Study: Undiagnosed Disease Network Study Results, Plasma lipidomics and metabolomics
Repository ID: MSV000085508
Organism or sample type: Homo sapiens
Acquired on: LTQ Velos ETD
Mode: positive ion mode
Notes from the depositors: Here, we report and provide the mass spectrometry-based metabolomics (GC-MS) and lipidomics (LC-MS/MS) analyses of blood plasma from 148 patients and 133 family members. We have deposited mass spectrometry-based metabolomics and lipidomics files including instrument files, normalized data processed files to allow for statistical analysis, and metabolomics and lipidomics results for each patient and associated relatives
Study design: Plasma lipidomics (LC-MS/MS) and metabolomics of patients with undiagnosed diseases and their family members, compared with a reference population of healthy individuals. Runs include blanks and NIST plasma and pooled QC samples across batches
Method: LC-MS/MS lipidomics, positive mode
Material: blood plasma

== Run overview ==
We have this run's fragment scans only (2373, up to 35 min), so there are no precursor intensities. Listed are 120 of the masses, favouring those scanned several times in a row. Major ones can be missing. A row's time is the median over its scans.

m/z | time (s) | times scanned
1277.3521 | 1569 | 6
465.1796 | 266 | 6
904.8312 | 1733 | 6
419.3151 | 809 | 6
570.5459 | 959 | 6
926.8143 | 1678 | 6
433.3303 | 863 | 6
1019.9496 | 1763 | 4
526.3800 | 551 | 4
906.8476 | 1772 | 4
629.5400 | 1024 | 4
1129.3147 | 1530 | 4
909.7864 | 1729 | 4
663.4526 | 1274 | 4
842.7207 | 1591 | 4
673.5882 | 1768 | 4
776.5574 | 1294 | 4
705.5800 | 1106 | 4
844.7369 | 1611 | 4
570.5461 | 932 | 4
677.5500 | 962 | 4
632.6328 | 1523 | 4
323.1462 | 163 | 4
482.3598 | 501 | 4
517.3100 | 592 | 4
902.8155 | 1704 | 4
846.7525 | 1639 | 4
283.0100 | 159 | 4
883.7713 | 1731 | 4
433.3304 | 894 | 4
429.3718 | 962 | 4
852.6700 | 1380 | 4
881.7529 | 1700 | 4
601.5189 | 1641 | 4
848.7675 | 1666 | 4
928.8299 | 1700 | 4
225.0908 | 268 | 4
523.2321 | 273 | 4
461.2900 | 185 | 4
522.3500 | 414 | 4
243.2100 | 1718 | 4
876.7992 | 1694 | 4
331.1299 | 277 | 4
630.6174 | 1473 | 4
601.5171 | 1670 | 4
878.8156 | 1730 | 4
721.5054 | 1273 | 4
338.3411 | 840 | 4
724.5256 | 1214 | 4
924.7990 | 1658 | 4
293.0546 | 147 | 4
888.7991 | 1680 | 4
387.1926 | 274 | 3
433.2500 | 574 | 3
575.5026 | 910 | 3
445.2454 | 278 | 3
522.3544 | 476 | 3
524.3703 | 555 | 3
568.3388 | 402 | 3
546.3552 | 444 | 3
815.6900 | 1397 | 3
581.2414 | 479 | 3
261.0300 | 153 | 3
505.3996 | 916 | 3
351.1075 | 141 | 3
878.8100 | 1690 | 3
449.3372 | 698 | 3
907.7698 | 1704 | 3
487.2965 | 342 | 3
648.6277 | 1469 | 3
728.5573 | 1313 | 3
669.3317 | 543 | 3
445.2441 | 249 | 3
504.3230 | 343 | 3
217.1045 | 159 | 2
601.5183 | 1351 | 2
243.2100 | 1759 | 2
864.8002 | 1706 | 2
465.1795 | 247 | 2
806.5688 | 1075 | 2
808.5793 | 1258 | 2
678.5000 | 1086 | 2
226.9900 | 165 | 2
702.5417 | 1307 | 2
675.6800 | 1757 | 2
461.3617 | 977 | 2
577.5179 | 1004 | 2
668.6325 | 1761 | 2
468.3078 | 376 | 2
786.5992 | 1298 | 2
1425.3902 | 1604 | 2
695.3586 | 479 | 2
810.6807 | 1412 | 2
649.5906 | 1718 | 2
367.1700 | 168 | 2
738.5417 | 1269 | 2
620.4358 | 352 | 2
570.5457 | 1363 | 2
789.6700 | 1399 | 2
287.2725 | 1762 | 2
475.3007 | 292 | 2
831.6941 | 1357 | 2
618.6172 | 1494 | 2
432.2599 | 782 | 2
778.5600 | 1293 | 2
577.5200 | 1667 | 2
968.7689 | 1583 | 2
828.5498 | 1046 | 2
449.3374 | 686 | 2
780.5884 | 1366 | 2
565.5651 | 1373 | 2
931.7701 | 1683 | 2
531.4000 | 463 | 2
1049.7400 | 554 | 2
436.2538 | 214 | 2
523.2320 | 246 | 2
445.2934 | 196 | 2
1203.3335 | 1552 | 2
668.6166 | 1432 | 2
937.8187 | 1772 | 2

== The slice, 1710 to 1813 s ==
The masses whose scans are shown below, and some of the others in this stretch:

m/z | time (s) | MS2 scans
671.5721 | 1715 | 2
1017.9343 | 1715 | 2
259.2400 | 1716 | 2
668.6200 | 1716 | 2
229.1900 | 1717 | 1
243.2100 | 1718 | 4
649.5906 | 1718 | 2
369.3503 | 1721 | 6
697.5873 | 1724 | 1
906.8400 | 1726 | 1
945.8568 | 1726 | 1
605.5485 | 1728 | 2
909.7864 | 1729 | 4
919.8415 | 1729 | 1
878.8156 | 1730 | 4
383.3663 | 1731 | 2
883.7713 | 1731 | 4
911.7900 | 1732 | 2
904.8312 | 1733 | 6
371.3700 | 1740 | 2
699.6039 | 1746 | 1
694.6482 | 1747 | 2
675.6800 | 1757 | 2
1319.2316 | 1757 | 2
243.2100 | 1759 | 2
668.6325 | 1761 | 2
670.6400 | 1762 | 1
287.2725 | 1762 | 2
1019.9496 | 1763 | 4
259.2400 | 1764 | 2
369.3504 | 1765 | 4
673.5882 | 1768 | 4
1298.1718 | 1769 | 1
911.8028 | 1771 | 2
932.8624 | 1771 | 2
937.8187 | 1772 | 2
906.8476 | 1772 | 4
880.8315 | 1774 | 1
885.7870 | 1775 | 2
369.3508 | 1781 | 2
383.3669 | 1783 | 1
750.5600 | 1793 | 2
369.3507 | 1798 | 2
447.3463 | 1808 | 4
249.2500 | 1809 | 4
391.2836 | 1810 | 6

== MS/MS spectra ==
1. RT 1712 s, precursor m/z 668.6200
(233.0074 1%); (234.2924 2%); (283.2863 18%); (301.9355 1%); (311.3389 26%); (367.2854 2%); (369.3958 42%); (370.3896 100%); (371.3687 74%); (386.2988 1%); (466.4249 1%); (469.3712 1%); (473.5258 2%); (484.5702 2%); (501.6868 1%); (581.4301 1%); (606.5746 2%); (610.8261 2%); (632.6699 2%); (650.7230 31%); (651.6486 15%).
Ion formula probably C41H82NO5+. A better scan would help confirm this.

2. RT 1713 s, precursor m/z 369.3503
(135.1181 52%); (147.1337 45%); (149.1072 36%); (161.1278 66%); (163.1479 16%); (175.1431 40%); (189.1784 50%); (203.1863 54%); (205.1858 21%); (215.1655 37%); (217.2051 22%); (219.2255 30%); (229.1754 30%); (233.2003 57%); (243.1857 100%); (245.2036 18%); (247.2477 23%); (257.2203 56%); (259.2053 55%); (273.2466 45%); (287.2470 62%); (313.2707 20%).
Ion formula probably C27H45+. A better scan would help confirm this. Much of the strong signal is not assigned to this ion.

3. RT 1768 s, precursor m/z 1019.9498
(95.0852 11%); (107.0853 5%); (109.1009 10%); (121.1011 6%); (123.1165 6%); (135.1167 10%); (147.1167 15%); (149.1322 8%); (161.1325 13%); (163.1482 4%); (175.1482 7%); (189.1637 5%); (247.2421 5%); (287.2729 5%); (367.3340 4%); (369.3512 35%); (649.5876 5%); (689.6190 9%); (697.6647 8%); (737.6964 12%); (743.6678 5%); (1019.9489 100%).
Ion C72H123O2+, likely [M+H]+ of C72H122O2; structure open. A better scan would help confirm this. (p = 0.71).
Peak formulas, by exact mass: m/z 95.0852 C7H11+; m/z 107.0853 C8H11+; m/z 109.1009 C8H13+; m/z 121.1011 C9H13+; m/z 123.1165 C9H15+; m/z 135.1167 C10H15+; m/z 147.1167 C11H15+; m/z 149.1322 C11H17+; m/z 161.1325 C12H17+; m/z 163.1482 C12H19+; m/z 175.1482 C13H19+; m/z 189.1637 C14H21+; m/z 247.2421 C18H31+; m/z 287.2729 C21H35+; m/z 369.3512 C27H45+; m/z 697.6647 C51H85+; m/z 737.6964 C54H89+; m/z 743.6678 C52H87O2+; m/z 1019.9489 C72H123O2+ (precursor)
Ranked candidates for C72H122O2 [M+H]+: CC(C)CCCC(C)C1CCC2C3CC=C4CC(CCCCCCCCC=CCCCCCCCC(=O)OC5CCC6(C)C(=CCC7C6CCC6(C)C(C(C)CCCC(C)C)CCC76)C5)CCC4(C)C3CCC12C 0.25; other 0.75

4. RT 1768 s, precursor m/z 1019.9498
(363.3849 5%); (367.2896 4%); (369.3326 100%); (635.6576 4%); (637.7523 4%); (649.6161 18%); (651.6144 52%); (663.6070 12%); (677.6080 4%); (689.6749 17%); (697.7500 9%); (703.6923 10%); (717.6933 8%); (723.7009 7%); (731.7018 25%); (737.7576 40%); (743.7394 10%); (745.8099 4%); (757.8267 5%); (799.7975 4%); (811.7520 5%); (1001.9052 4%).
Ion formula probably C72H123O2+. A better scan would help confirm this. Much of the strong signal is not assigned to this ion.

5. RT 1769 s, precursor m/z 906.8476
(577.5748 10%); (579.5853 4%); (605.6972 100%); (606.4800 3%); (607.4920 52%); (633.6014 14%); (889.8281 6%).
Ion formula probably C57H112NO6+.
Peak formulas, by exact mass: m/z 605.6972 C43H89+

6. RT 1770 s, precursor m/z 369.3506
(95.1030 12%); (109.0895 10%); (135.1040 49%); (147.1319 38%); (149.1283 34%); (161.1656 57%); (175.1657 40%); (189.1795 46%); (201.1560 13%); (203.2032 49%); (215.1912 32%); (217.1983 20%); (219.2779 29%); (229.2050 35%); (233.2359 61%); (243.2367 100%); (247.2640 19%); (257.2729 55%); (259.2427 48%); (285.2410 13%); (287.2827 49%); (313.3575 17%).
Ion formula probably C27H45+. A better scan would help confirm this. Much of the strong signal is not assigned to this ion.

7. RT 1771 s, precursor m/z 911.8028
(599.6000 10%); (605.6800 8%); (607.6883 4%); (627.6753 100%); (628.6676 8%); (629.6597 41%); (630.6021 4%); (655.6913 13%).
Ion C57H108NaO6+, likely [M+Na]+ of C57H108O6; structure open. A better scan would help confirm this. (p = 0.81).
Peak formulas, by exact mass: m/z 629.6597 C44H85O+

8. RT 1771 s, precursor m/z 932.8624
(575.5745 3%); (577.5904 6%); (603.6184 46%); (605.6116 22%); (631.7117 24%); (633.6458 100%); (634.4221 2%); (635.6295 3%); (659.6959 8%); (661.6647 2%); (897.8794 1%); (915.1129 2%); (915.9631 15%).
Ion formula probably C59H114NO6+.

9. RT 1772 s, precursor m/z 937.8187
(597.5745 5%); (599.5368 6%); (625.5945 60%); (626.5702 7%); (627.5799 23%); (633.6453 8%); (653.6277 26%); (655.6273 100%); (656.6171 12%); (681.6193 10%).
The ion is C59H110NaO6+. A better scan would help confirm this.

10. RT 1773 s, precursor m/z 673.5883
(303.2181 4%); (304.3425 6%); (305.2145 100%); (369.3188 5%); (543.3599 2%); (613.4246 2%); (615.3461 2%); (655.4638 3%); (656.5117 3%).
The ion is C45H78NaO2+. A better scan would help confirm this. Much of the strong signal is not assigned to this ion.

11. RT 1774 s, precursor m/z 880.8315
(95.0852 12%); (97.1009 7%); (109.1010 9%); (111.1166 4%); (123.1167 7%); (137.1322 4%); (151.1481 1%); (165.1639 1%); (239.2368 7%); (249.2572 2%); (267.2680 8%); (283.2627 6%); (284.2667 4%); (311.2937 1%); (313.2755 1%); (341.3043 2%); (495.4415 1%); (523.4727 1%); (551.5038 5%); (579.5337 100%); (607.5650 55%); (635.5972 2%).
Level 3: TG 52:0 | C55H106O6 | [M+NH4]+.
Peak formulas, by exact mass: m/z 95.0852 C7H11+; m/z 97.1009 C7H13+; m/z 109.1010 C8H13+; m/z 111.1166 C8H15+; m/z 123.1167 C9H15+; m/z 239.2368 C16H31O+; m/z 267.2680 C18H35O+; m/z 283.2627 C18H35O2+; m/z 551.5038 C35H67O4+; m/z 579.5337 C37H71O4+; m/z 607.5650 C39H75O4+

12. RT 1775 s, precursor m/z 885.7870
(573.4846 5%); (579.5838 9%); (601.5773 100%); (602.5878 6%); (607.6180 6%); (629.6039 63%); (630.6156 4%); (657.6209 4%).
Appears at about the same time as scan 11, and the two masses fit one molecule, C55H106O6, as [M+NH4]+ there and [M+Na]+ here. That would make the ion C55H106NaO6+.
Peak formulas, by exact mass: m/z 573.4846 C35H66NaO4+; m/z 601.5773 C37H77O5+

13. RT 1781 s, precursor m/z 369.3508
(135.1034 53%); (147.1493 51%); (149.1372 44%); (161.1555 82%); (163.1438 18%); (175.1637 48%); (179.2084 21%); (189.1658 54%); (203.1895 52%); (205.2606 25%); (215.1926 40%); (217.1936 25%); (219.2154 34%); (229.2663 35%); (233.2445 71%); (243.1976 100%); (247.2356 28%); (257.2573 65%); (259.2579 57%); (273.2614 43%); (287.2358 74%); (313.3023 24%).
Low-mass fragments fit 163.1438 C7H19N2O2+, 147.1493 C7H19N2O+.

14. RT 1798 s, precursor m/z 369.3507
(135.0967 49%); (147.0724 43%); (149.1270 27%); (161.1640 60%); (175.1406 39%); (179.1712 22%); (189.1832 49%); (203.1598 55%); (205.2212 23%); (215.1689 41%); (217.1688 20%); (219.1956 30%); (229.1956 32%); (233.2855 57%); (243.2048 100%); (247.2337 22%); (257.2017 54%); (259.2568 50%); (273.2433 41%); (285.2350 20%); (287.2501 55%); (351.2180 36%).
Ion formula probably C27H45+. A better scan would help confirm this. Much of the strong signal is not assigned to this ion.

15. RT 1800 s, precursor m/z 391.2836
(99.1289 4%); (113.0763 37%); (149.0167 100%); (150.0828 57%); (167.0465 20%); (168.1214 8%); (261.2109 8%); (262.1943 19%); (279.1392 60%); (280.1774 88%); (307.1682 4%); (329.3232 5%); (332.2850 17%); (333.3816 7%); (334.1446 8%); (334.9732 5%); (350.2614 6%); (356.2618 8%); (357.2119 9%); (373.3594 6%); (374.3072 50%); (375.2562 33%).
Ion formula probably C24H39O4+. A better scan would help confirm this. Much of the strong signal is not assigned to this ion.

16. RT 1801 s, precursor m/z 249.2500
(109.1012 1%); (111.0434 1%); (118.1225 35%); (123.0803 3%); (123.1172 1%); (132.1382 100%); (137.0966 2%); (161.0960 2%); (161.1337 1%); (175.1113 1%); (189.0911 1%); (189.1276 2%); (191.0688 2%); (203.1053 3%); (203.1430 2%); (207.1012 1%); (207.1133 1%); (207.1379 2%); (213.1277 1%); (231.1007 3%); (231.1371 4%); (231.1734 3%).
Unknown.

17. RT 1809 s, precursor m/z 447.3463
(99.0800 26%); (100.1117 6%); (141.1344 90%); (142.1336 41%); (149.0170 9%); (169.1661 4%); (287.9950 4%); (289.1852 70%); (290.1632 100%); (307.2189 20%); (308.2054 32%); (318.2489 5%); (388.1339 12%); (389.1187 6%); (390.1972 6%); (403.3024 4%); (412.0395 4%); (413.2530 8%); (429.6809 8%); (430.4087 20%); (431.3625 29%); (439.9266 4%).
Ion formula probably C28H47O4+. Much of the strong signal is not assigned to this ion.

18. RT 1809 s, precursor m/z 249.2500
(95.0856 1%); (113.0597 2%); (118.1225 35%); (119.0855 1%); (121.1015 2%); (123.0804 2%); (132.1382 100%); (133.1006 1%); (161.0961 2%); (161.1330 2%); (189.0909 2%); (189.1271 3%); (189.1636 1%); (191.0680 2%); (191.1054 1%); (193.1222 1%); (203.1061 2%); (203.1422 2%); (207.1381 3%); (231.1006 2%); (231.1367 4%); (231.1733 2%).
No annotation.

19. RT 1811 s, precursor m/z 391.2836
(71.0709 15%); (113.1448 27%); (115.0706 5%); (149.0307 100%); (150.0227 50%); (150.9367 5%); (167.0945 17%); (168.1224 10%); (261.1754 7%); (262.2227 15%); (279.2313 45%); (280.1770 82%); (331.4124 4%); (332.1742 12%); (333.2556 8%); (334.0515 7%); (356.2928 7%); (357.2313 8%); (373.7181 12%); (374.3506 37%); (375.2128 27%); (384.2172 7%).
The ion is C24H39O4+. A better scan would help confirm this. Much of the strong signal is not assigned to this ion.

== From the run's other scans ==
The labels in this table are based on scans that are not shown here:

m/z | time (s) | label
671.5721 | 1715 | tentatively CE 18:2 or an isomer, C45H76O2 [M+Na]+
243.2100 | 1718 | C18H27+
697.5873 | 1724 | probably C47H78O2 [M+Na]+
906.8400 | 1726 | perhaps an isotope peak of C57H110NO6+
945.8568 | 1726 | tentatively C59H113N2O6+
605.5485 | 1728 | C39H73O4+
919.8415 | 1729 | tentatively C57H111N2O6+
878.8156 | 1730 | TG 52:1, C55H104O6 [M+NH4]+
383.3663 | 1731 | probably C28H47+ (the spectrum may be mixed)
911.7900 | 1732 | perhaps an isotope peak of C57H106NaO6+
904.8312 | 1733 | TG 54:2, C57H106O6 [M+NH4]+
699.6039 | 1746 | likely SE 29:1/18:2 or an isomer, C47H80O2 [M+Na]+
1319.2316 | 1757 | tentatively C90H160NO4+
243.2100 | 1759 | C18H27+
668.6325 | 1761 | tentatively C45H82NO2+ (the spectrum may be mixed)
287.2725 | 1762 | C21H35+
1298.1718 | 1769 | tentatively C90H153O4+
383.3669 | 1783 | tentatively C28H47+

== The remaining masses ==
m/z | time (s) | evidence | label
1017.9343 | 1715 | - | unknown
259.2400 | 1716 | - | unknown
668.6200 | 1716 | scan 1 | tentatively C41H82NO5+
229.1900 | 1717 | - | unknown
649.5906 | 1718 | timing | probably [M+H]+ of the molecule that gives 671.5721 (tentatively CE 18:2 or an isomer)
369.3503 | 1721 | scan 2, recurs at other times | tentatively C27H45+ (the spectrum may be mixed) (perhaps background, or a peak's tail)
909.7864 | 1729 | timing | probably [M+Na]+ of the molecule that gives 904.8312 (TG 54:2)
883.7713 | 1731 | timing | probably [M+Na]+ of the molecule that gives 878.8156 (TG 52:1)
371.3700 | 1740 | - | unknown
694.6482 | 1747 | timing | probably [M+NH4]+ of the molecule that gives 699.6039 (likely SE 29:1/18:2 or an isomer)
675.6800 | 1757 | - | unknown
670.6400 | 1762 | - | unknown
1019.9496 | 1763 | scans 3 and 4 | probably C72H122O2 [M+H]+
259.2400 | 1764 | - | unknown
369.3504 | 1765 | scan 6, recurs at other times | tentatively C27H45+ (the spectrum may be mixed) (perhaps background, or a peak's tail)
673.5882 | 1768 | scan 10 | probably C45H78NaO2+ (the spectrum may be mixed)
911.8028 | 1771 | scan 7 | probably C57H108O6 [M+Na]+
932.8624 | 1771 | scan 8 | tentatively C59H114NO6+
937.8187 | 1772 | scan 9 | probably C59H110NaO6+
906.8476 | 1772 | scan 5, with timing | probably [M+NH4]+ of the molecule that gives 911.8028 (C57H108O6)
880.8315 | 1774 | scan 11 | TG 52:0, C55H106O6 [M+NH4]+
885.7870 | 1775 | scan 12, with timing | probably [M+Na]+ of the molecule that gives 880.8315 (TG 52:0)
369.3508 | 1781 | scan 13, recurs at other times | unknown (perhaps background, or a peak's tail)
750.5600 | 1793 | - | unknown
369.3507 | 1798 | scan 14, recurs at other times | tentatively C27H45+ (the spectrum may be mixed) (perhaps background, or a peak's tail)
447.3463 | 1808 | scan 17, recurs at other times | tentatively C28H47O4+ (the spectrum may be mixed) (perhaps background, or a peak's tail)
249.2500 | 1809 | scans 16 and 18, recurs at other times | unknown (perhaps background, or a peak's tail)
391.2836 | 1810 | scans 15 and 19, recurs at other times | tentatively C24H39O4+ (the spectrum may be mixed) (perhaps background, or a peak's tail)

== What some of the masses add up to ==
- At 1715 s, 2 masses probably come from one molecule, tentatively CE 18:2 or an isomer (C45H76O2): 671.5721 [M+Na]+ and 649.5906 [M+H]+.
- At 1730 s, 2 masses probably come from one molecule, TG 52:1 (C55H104O6): 878.8156 [M+NH4]+ and 883.7713 [M+Na]+.
- At 1733 s, 2 masses probably come from one molecule, TG 54:2 (C57H106O6): 904.8312 [M+NH4]+ and 909.7864 [M+Na]+.
- At 1746 s, 2 masses probably come from one molecule, likely SE 29:1/18:2 or an isomer (C47H80O2): 699.6039 [M+Na]+ and 694.6482 [M+NH4]+.
- At 1771 s, 2 masses probably come from one molecule, C57H108O6: 911.8028 [M+Na]+ and 906.8476 [M+NH4]+.
- At 1774 s, 2 masses probably come from one molecule, TG 52:0 (C55H106O6): 880.8315 [M+NH4]+ and 885.7870 [M+Na]+.